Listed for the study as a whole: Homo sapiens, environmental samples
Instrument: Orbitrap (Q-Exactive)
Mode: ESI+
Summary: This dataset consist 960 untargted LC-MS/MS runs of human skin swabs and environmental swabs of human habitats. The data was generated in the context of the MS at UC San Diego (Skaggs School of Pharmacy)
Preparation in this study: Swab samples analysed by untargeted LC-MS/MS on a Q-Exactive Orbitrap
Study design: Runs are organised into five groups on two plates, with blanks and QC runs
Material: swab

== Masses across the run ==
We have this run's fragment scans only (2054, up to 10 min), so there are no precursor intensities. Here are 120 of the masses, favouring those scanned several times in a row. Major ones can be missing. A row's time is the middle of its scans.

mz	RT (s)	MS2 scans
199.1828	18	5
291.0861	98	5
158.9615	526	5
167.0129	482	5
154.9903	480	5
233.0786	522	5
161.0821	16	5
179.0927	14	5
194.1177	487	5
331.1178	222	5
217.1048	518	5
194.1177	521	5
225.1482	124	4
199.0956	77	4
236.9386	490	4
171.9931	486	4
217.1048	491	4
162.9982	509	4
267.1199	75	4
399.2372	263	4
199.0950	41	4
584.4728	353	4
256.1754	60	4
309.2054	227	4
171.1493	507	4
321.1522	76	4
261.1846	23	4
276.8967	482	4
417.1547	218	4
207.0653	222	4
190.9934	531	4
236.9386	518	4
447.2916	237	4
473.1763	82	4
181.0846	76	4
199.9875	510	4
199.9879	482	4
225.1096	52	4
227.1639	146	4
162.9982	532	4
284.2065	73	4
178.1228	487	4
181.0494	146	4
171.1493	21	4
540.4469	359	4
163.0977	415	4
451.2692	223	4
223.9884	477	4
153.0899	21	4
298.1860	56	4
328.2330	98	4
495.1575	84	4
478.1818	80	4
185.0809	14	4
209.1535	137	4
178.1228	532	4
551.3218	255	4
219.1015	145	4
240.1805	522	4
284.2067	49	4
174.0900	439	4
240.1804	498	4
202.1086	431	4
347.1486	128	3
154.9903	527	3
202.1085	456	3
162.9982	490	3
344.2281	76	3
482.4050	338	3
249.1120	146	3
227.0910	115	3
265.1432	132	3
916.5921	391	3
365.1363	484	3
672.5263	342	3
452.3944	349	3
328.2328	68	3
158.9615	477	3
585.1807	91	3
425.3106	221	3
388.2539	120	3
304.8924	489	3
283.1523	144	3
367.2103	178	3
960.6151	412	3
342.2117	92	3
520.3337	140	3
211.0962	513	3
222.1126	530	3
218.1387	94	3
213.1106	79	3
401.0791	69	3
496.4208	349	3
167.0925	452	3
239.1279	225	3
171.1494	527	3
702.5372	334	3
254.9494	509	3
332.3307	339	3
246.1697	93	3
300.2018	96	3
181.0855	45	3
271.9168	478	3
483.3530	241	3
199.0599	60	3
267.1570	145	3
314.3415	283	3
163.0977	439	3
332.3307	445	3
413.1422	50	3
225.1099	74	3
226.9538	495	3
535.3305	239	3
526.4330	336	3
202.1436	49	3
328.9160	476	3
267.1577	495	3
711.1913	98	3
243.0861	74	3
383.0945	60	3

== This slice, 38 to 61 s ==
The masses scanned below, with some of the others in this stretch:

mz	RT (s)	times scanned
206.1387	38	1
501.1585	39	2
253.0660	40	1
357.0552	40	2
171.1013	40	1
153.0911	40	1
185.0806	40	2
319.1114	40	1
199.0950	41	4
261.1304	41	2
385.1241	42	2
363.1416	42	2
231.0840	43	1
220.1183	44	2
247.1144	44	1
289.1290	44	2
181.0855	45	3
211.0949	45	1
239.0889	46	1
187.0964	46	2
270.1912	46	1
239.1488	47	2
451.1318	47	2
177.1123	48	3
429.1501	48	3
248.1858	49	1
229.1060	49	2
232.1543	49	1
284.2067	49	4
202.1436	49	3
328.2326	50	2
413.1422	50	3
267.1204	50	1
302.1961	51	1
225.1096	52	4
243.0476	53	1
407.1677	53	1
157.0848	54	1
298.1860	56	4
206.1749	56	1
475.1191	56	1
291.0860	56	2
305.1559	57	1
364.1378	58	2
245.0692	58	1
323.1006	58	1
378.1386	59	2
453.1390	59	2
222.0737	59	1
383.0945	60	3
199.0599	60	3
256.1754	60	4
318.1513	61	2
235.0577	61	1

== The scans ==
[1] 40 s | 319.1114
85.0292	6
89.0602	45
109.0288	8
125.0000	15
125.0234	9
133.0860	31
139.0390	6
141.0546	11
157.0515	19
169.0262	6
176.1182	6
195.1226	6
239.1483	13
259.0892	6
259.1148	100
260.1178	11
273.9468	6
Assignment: By mass alone: 141.0546 C7H9O3+, 139.0390 C7H7O3+, 125.0234 C6H5O3+, 109.0288 C6H5O2+, 89.0602 C4H9O2+. No confident formula. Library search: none.

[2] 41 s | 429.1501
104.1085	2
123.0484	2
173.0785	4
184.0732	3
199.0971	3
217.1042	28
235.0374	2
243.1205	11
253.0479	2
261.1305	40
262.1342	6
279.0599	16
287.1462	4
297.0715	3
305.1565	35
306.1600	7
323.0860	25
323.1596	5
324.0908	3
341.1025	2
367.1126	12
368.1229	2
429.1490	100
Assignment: Best ion formula, uncertain: C14H31NaO11P+. Estimated probability 0.70.
Fragment ions: 173.0785 C6H14NaO4+; 199.0971 C10H15O4+; 217.1042 C8H18NaO5+; 243.1205 C10H20NaO5+; 261.1305 C10H22NaO6+; 279.0599 C8H17NaO7P+; 287.1462 C12H24NaO6+; 297.0715 C8H19NaO8P+; 305.1565 C12H26NaO7+; 323.0860 C10H21NaO8P+; 323.1596 C12H29NaO6P+; 367.1126 C12H25NaO9P+; 429.1490 precursor
Chance of each structure for C14H31O11P [M+Na]+: O=P(O)(O)OCCOCCOCCOCCOCCOCCOCCO (in silico), p=0.11; O=P(O)(OCCO)OCCOCCOCCOCCOCCOCCO (in silico), p=0.05; other, p=0.84

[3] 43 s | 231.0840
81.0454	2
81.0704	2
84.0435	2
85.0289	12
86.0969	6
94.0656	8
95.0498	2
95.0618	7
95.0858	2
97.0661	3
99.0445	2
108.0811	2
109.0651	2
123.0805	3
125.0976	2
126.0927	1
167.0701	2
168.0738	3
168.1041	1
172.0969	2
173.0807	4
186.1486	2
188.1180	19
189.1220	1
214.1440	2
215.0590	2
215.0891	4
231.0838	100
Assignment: By mass alone: 108.0811 C7H10N+, 95.0498 C6H7O+, 94.0656 C6H8N+, 81.0704 C6H9+, 81.0454 C4H5N2+. No confident formula. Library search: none.

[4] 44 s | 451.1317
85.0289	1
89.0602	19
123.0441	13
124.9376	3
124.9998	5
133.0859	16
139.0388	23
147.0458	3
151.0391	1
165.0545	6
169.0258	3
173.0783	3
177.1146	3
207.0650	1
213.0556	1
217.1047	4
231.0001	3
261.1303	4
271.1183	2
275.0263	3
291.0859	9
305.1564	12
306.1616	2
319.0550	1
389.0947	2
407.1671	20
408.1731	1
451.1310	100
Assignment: By mass alone: 139.0388 C7H7O3+, 123.0441 C7H7O2+, 89.0602 C4H9O2+, 85.0289 C4H5O2+. No confident formula. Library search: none.

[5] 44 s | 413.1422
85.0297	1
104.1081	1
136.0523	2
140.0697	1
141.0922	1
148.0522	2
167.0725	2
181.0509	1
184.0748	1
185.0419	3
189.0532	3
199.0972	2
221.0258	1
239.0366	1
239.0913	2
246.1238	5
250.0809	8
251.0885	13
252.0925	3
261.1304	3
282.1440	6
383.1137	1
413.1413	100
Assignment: [M+Na]+ of C17H26O10; a weak lead is COc1cc(CC(O)CO)cc(OC)c1OC1OC(CO)C(O)C(O)C1O or something close to it. Estimated probability 0.67.
Fragment ions: 136.0523 C8H8O2+•; 148.0522 C9H8O2+•; 185.0419 C6H10NaO5+; 189.0532 C9H10NaO3+; 199.0972 C10H15O4+; 221.0258 C5H10NaO8+; 239.0366 C5H12NaO9+; 239.0913 C12H15O5+; 246.1238 C13H19NaO3+•; 250.0809 C11H15NaO5+•; 251.0885 C11H16NaO5+; 261.1304 C10H22NaO6+; 413.1413 precursor

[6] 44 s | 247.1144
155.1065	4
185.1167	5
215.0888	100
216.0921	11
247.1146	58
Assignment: Best ion formula, uncertain: C9H20NaO6+. A better scan would help confirm this. Estimated probability 0.76.
Fragment ions: 155.1065 C9H15O2+; 215.0888 C8H16NaO5+; 247.1146 precursor

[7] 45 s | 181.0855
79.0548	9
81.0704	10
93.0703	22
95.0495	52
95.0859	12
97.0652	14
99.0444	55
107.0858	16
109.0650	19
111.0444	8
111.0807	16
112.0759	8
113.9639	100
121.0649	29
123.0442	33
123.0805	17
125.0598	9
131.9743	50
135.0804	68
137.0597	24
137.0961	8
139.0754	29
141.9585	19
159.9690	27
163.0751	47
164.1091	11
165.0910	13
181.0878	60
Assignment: Precursor loses H2O to 163.0751, C2H2O to 139.0754, CH2O2 to 135.0804, C2H4O2 to 121.0649. By mass alone: 137.0961 C9H13O+, 135.0804 C9H11O+, 125.0598 C7H9O2+, 123.0805 C8H11O+, 123.0442 C7H7O2+, 121.0649 C8H9O+, 112.0759 C6H10NO+, 111.0807 C7H11O+, 111.0444 C6H7O2+, 109.0650 C7H9O+, 107.0858 C8H11+, 99.0444 C5H7O2+, 97.0652 C6H9O+, 95.0859 C7H11+, 95.0495 C6H7O+, 93.0703 C7H9+, 81.0704 C6H9+, 79.0548 C6H7+. No confident formula. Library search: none.

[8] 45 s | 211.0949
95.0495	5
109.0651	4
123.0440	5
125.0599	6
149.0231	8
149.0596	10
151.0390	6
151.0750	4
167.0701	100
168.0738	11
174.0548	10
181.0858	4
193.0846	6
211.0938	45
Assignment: Best ion formula, uncertain: C9H16NaO4+. A better scan would help confirm this.

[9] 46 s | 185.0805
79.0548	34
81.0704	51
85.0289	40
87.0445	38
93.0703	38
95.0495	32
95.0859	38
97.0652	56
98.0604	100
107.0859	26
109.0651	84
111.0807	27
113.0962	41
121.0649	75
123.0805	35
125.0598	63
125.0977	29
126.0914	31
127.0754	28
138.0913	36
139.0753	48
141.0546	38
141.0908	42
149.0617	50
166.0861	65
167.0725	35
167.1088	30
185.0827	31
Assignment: Ion formula C9H13O4+; adduct and structure open. Estimated probability 0.96.
Fragment ions: 79.0548 C6H7+; 81.0704 C6H9+; 85.0289 C4H5O2+; 87.0445 C4H7O2+; 93.0703 C7H9+; 95.0495 C6H7O+; 95.0859 C7H11+; 97.0652 C6H9O+; 107.0859 C8H11+; 109.0651 C7H9O+; 111.0807 C7H11O+; 113.0962 C7H13O+; 121.0649 C8H9O+; 123.0805 C8H11O+; 125.0598 C7H9O2+; 127.0754 C7H11O2+; 139.0753 C8H11O2+; 141.0546 C7H9O3+; 141.0908 C8H13O2+; 185.0827 precursor

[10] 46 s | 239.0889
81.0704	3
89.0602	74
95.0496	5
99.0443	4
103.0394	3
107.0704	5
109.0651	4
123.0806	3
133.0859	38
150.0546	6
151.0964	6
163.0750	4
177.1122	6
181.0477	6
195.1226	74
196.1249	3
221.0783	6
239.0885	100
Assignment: Ion C10H16NaO5+, likely [M+Na]+ of C10H16O5; structure open. A better scan would help confirm this. Estimated probability 0.81.
Fragment ions: 81.0704 C6H9+; 89.0602 C4H9O2+; 95.0496 C6H7O+; 99.0443 C5H7O2+; 103.0394 C4H7O3+; 107.0704 C4H11O3+; 109.0651 C7H9O+; 123.0806 C8H11O+; 151.0964 C6H15O4+; 163.0750 C10H11O2+; 181.0477 C7H10NaO4+; 221.0783 C10H14NaO4+; 239.0885 precursor

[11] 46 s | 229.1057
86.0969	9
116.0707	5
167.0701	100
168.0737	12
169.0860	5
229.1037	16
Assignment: Ion C11H17O5+, likely [M+H]+ of C11H16O5; structure open. Estimated probability 0.84.
Fragment ions: 167.0701 C9H11O3+; 169.0860 C9H13O3+

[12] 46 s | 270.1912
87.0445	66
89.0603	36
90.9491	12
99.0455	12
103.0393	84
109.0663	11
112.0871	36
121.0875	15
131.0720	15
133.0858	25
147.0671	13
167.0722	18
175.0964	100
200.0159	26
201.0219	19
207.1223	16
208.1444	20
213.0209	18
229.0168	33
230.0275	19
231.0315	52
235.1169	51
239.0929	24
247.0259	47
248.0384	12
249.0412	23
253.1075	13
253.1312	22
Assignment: Best ion formula, uncertain: C11H28NO6+. A better scan would help confirm this.

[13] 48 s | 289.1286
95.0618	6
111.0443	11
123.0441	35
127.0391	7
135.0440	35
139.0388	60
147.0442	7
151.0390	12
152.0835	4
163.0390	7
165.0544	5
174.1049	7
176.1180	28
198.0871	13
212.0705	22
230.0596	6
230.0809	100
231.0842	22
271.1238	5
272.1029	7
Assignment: Tentative formulas, best first: C14H17N4O3+ 0.70. If right, neutral C14H16N4O3, [M+H]+. If C14H17N4O3+: assigned ions: 272.1029 C14H14N3O3+, 230.0809 C13H12NO3+, 212.0705 C13H10NO2+, 198.0871 C8H12N3O3+, 176.1180 C10H14N3+, 165.0544 C9H9O3+, 163.0390 C9H7O3+, 151.0390 C8H7O3+, 147.0442 C9H7O2+, 139.0388 C7H7O3+, 135.0440 C8H7O2+, 127.0391 C6H7O3+, 123.0441 C7H7O2+, 111.0443 C6H7O2+. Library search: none.

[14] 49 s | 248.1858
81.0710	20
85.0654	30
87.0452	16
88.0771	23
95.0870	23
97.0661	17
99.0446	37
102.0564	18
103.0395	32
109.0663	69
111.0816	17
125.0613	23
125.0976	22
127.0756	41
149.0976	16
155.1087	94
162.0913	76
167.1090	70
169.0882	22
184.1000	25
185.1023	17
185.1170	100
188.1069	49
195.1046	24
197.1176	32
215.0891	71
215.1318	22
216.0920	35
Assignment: Best ion formula, uncertain: C12H26NO4+.

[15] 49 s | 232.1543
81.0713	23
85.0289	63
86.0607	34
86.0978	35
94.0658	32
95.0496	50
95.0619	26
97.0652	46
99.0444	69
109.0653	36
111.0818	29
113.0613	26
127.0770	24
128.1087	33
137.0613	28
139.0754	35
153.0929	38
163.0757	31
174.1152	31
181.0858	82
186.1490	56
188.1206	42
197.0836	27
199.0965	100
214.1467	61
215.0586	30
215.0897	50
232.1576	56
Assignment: Precursor loses CH2O2 to 186.1490. Tentative formulas, best first: C11H22NO4+ 0.79. If right, neutral C11H21NO4, [M+H]+. If C11H22NO4+: fragments: 186.1490 C10H20NO2+, 139.0754 C8H11O2+, 109.0653 C7H9O+, 99.0444 C5H7O2+, 97.0652 C6H9O+, 95.0496 C6H7O+, 94.0658 C6H8N+, 86.0607 C4H8NO+, 85.0289 C4H5O2+. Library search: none.

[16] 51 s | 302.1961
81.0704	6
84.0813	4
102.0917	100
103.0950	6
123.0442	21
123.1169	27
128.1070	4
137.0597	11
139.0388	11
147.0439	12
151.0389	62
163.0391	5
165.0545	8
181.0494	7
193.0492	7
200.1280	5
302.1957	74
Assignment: [M+H]+ of C15H27NO5, probably CC1(C)CC(OC(=O)CCC(=O)O)CC(C)(C)N1CCO. Estimated probability 0.70.
Fragment ions: 81.0704 C6H9+; 84.0813 C5H10N+ tetrahydropyridinium (piperidine type); 102.0917 C5H12NO+; 123.0442 C7H7O2+; 123.1169 C9H15+; 128.1070 C7H14NO+; 137.0597 C8H9O2+; 139.0388 C7H7O3+; 147.0439 C9H7O2+; 151.0389 C8H7O3+; 163.0391 C9H7O3+; 165.0545 C9H9O3+; 200.1280 C10H18NO3+; 302.1957 precursor
Chance of each structure for C15H27NO5 [M+H]+: CC1(C)CC(OC(=O)CCC(=O)O)CC(C)(C)N1CCO, p=0.70; other, p=0.30

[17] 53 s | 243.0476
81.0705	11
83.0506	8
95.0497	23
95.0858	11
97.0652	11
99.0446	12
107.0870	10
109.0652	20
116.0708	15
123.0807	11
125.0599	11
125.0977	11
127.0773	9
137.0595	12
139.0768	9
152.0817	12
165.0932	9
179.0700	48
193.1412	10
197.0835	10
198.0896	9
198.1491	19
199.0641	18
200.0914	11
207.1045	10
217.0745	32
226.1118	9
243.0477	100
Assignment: Best ion formula, uncertain: C8H12NaO7+. Another ion of the same compound would help confirm this.

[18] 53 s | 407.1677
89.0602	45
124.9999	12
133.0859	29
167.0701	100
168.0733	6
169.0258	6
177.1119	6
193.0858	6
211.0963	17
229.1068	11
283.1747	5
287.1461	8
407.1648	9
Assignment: Ion C14H32O11P+, likely [M+H]+ of C14H31O11P; structure open. Estimated probability 0.71.
Fragment ions: 89.0602 C4H9O2+; 124.9999 C2H6O4P+; 167.0701 C9H11O3+; 169.0258 C4H10O5P+; 177.1119 C8H17O4+; 193.0858 C11H13O3+; 211.0963 C11H15O4+; 229.1068 C11H17O5+; 283.1747 C12H27O7+; 407.1648 precursor
Chance of each structure for C14H31O11P [M+H]+: O=P(O)(O)OCCOCCOCCOCCOCCOCCOCCO (in silico), p=0.20; other, p=0.80

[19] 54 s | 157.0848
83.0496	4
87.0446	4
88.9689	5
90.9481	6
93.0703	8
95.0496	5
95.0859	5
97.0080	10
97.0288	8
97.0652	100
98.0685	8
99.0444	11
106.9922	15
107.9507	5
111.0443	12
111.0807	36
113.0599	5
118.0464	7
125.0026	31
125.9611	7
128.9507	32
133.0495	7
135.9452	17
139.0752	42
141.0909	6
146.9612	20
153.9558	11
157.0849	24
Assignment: Precursor loses H2O to 139.0752. By mass alone: 111.0807 C7H11O+, 111.0443 C6H7O2+, 99.0444 C5H7O2+, 97.0652 C6H9O+, 97.0288 C5H5O2+, 95.0496 C6H7O+, 93.0703 C7H9+. No confident formula. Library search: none.

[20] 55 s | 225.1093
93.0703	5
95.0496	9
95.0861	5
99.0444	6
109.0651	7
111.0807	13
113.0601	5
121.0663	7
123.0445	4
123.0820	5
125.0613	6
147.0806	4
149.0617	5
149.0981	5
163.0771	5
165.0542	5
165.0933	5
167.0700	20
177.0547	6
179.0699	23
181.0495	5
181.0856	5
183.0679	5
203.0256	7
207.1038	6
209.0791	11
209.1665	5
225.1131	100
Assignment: By mass alone: 113.0601 C6H9O2+, 111.0807 C7H11O+, 99.0444 C5H7O2+, 95.0861 C7H11+. No confident formula. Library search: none.

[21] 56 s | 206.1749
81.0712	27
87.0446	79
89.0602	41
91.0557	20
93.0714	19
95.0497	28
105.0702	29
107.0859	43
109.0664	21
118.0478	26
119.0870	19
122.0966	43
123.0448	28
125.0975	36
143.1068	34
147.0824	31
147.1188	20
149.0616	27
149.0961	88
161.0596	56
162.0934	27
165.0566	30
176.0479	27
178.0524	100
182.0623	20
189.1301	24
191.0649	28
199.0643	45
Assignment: Best ion formula, uncertain: C10H24NO3+. Some main peaks are unassigned, so the spectrum may be mixed.

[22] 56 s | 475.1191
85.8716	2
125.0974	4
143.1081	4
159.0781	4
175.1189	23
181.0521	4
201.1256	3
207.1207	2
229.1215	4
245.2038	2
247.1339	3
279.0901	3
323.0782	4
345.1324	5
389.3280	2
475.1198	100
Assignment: Ion formula C21H24NaO11+; adduct and structure open. Another ion of the same compound would help confirm this.

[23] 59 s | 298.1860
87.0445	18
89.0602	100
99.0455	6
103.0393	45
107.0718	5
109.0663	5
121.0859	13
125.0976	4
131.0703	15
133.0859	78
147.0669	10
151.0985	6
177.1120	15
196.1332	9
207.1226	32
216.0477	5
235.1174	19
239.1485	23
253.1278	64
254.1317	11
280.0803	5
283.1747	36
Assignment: Best ion formula, uncertain: C12H28NO7+. Estimated probability 0.59.
Fragment ions: 87.0445 C4H7O2+; 89.0602 C4H9O2+; 103.0393 C4H7O3+; 121.0859 C5H13O3+; 131.0703 C6H11O3+; 177.1120 C8H17O4+; 196.1332 C11H18NO2+; 207.1226 C9H19O5+; 235.1174 C10H19O6+; 239.1485 C10H23O6+; 253.1278 C10H21O7+

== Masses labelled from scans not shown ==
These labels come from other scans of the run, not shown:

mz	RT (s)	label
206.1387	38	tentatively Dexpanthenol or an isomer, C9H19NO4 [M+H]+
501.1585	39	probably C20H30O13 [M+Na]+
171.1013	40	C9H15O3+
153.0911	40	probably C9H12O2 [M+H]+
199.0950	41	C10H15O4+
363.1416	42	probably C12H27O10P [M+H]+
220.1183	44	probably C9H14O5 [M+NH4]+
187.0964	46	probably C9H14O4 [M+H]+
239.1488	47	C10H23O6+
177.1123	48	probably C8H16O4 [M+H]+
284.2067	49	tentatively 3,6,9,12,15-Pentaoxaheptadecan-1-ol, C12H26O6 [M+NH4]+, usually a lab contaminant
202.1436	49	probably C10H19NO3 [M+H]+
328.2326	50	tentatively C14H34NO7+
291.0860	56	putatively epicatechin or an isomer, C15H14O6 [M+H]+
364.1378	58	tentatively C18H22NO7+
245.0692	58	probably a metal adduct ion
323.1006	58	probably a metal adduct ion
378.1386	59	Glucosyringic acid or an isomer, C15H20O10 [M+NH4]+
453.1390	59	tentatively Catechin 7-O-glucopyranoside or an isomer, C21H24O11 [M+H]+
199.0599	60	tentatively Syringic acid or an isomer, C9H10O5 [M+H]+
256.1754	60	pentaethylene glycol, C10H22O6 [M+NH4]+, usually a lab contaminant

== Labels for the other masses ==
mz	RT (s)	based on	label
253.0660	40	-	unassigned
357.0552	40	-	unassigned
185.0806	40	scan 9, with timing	probably [M+H-H2O]+ of the molecule that gives 220.1183 (C9H14O5)
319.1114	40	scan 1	unassigned
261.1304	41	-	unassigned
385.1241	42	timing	probably [M+Na]+ of the molecule that gives 363.1416 (C12H27O10P)
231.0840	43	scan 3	unassigned
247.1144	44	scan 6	tentatively C9H20NaO6+
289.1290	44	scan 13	unassigned
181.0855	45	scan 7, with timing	probably [M+H-2H2O]+ of the molecule that gives 239.0889 (C10H16O5)
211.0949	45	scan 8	tentatively C9H16NaO4+
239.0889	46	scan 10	probably C10H16O5 [M+Na]+
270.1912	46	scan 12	tentatively C11H28NO6+
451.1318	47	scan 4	unassigned
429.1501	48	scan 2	tentatively C14H31NaO11P+
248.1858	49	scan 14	tentatively C12H26NO4+
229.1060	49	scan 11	probably C11H16O5 [M+H]+
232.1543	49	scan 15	unassigned
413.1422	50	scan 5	tentatively COc1cc(CC(O)CO)cc(OC)c1OC1OC(CO)C(O)C(O)C1O or an isomer, C17H26O10 [M+Na]+
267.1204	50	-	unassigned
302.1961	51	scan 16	likely CC1(C)CC(OC(=O)CCC(=O)O)CC(C)(C)N1CCO, C15H27NO5 [M+H]+, usually a lab contaminant
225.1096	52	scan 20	unassigned
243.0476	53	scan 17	tentatively C8H12NaO7+
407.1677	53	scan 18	probably C14H31O11P [M+H]+
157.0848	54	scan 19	unassigned
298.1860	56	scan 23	tentatively C12H28NO7+
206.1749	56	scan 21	tentatively C10H24NO3+ (the spectrum may be mixed)
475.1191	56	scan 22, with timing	probably [M+Na]+ of the molecule that gives 453.1390 (tentatively Catechin 7-O-glucopyranoside or an isomer)
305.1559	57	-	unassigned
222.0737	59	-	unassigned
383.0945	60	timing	probably [M+Na]+ of the molecule that gives 378.1386 (Glucosyringic acid or an isomer)
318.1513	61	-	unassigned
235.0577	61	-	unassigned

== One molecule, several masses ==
- At 42 s, 2 masses probably come from one molecule, C12H27O10P: 363.1416 [M+H]+ and 385.1241 [M+Na]+.
- At 44 s, 2 masses probably come from one molecule, C9H14O5: 220.1183 [M+NH4]+ and 185.0806 [M+H-H2O]+.
- At 46 s, 2 masses probably come from one molecule, C10H16O5: 239.0889 [M+Na]+ and 181.0855 [M+H-2H2O]+.
- At 59 s, 2 masses probably come from one molecule, Glucosyringic acid or an isomer (C15H20O10): 378.1386 [M+NH4]+ and 383.0945 [M+Na]+.
- At 59 s, 2 masses probably come from one molecule, tentatively Catechin 7-O-glucopyranoside or an isomer (C21H24O11): 453.1390 [M+H]+ and 475.1191 [M+Na]+.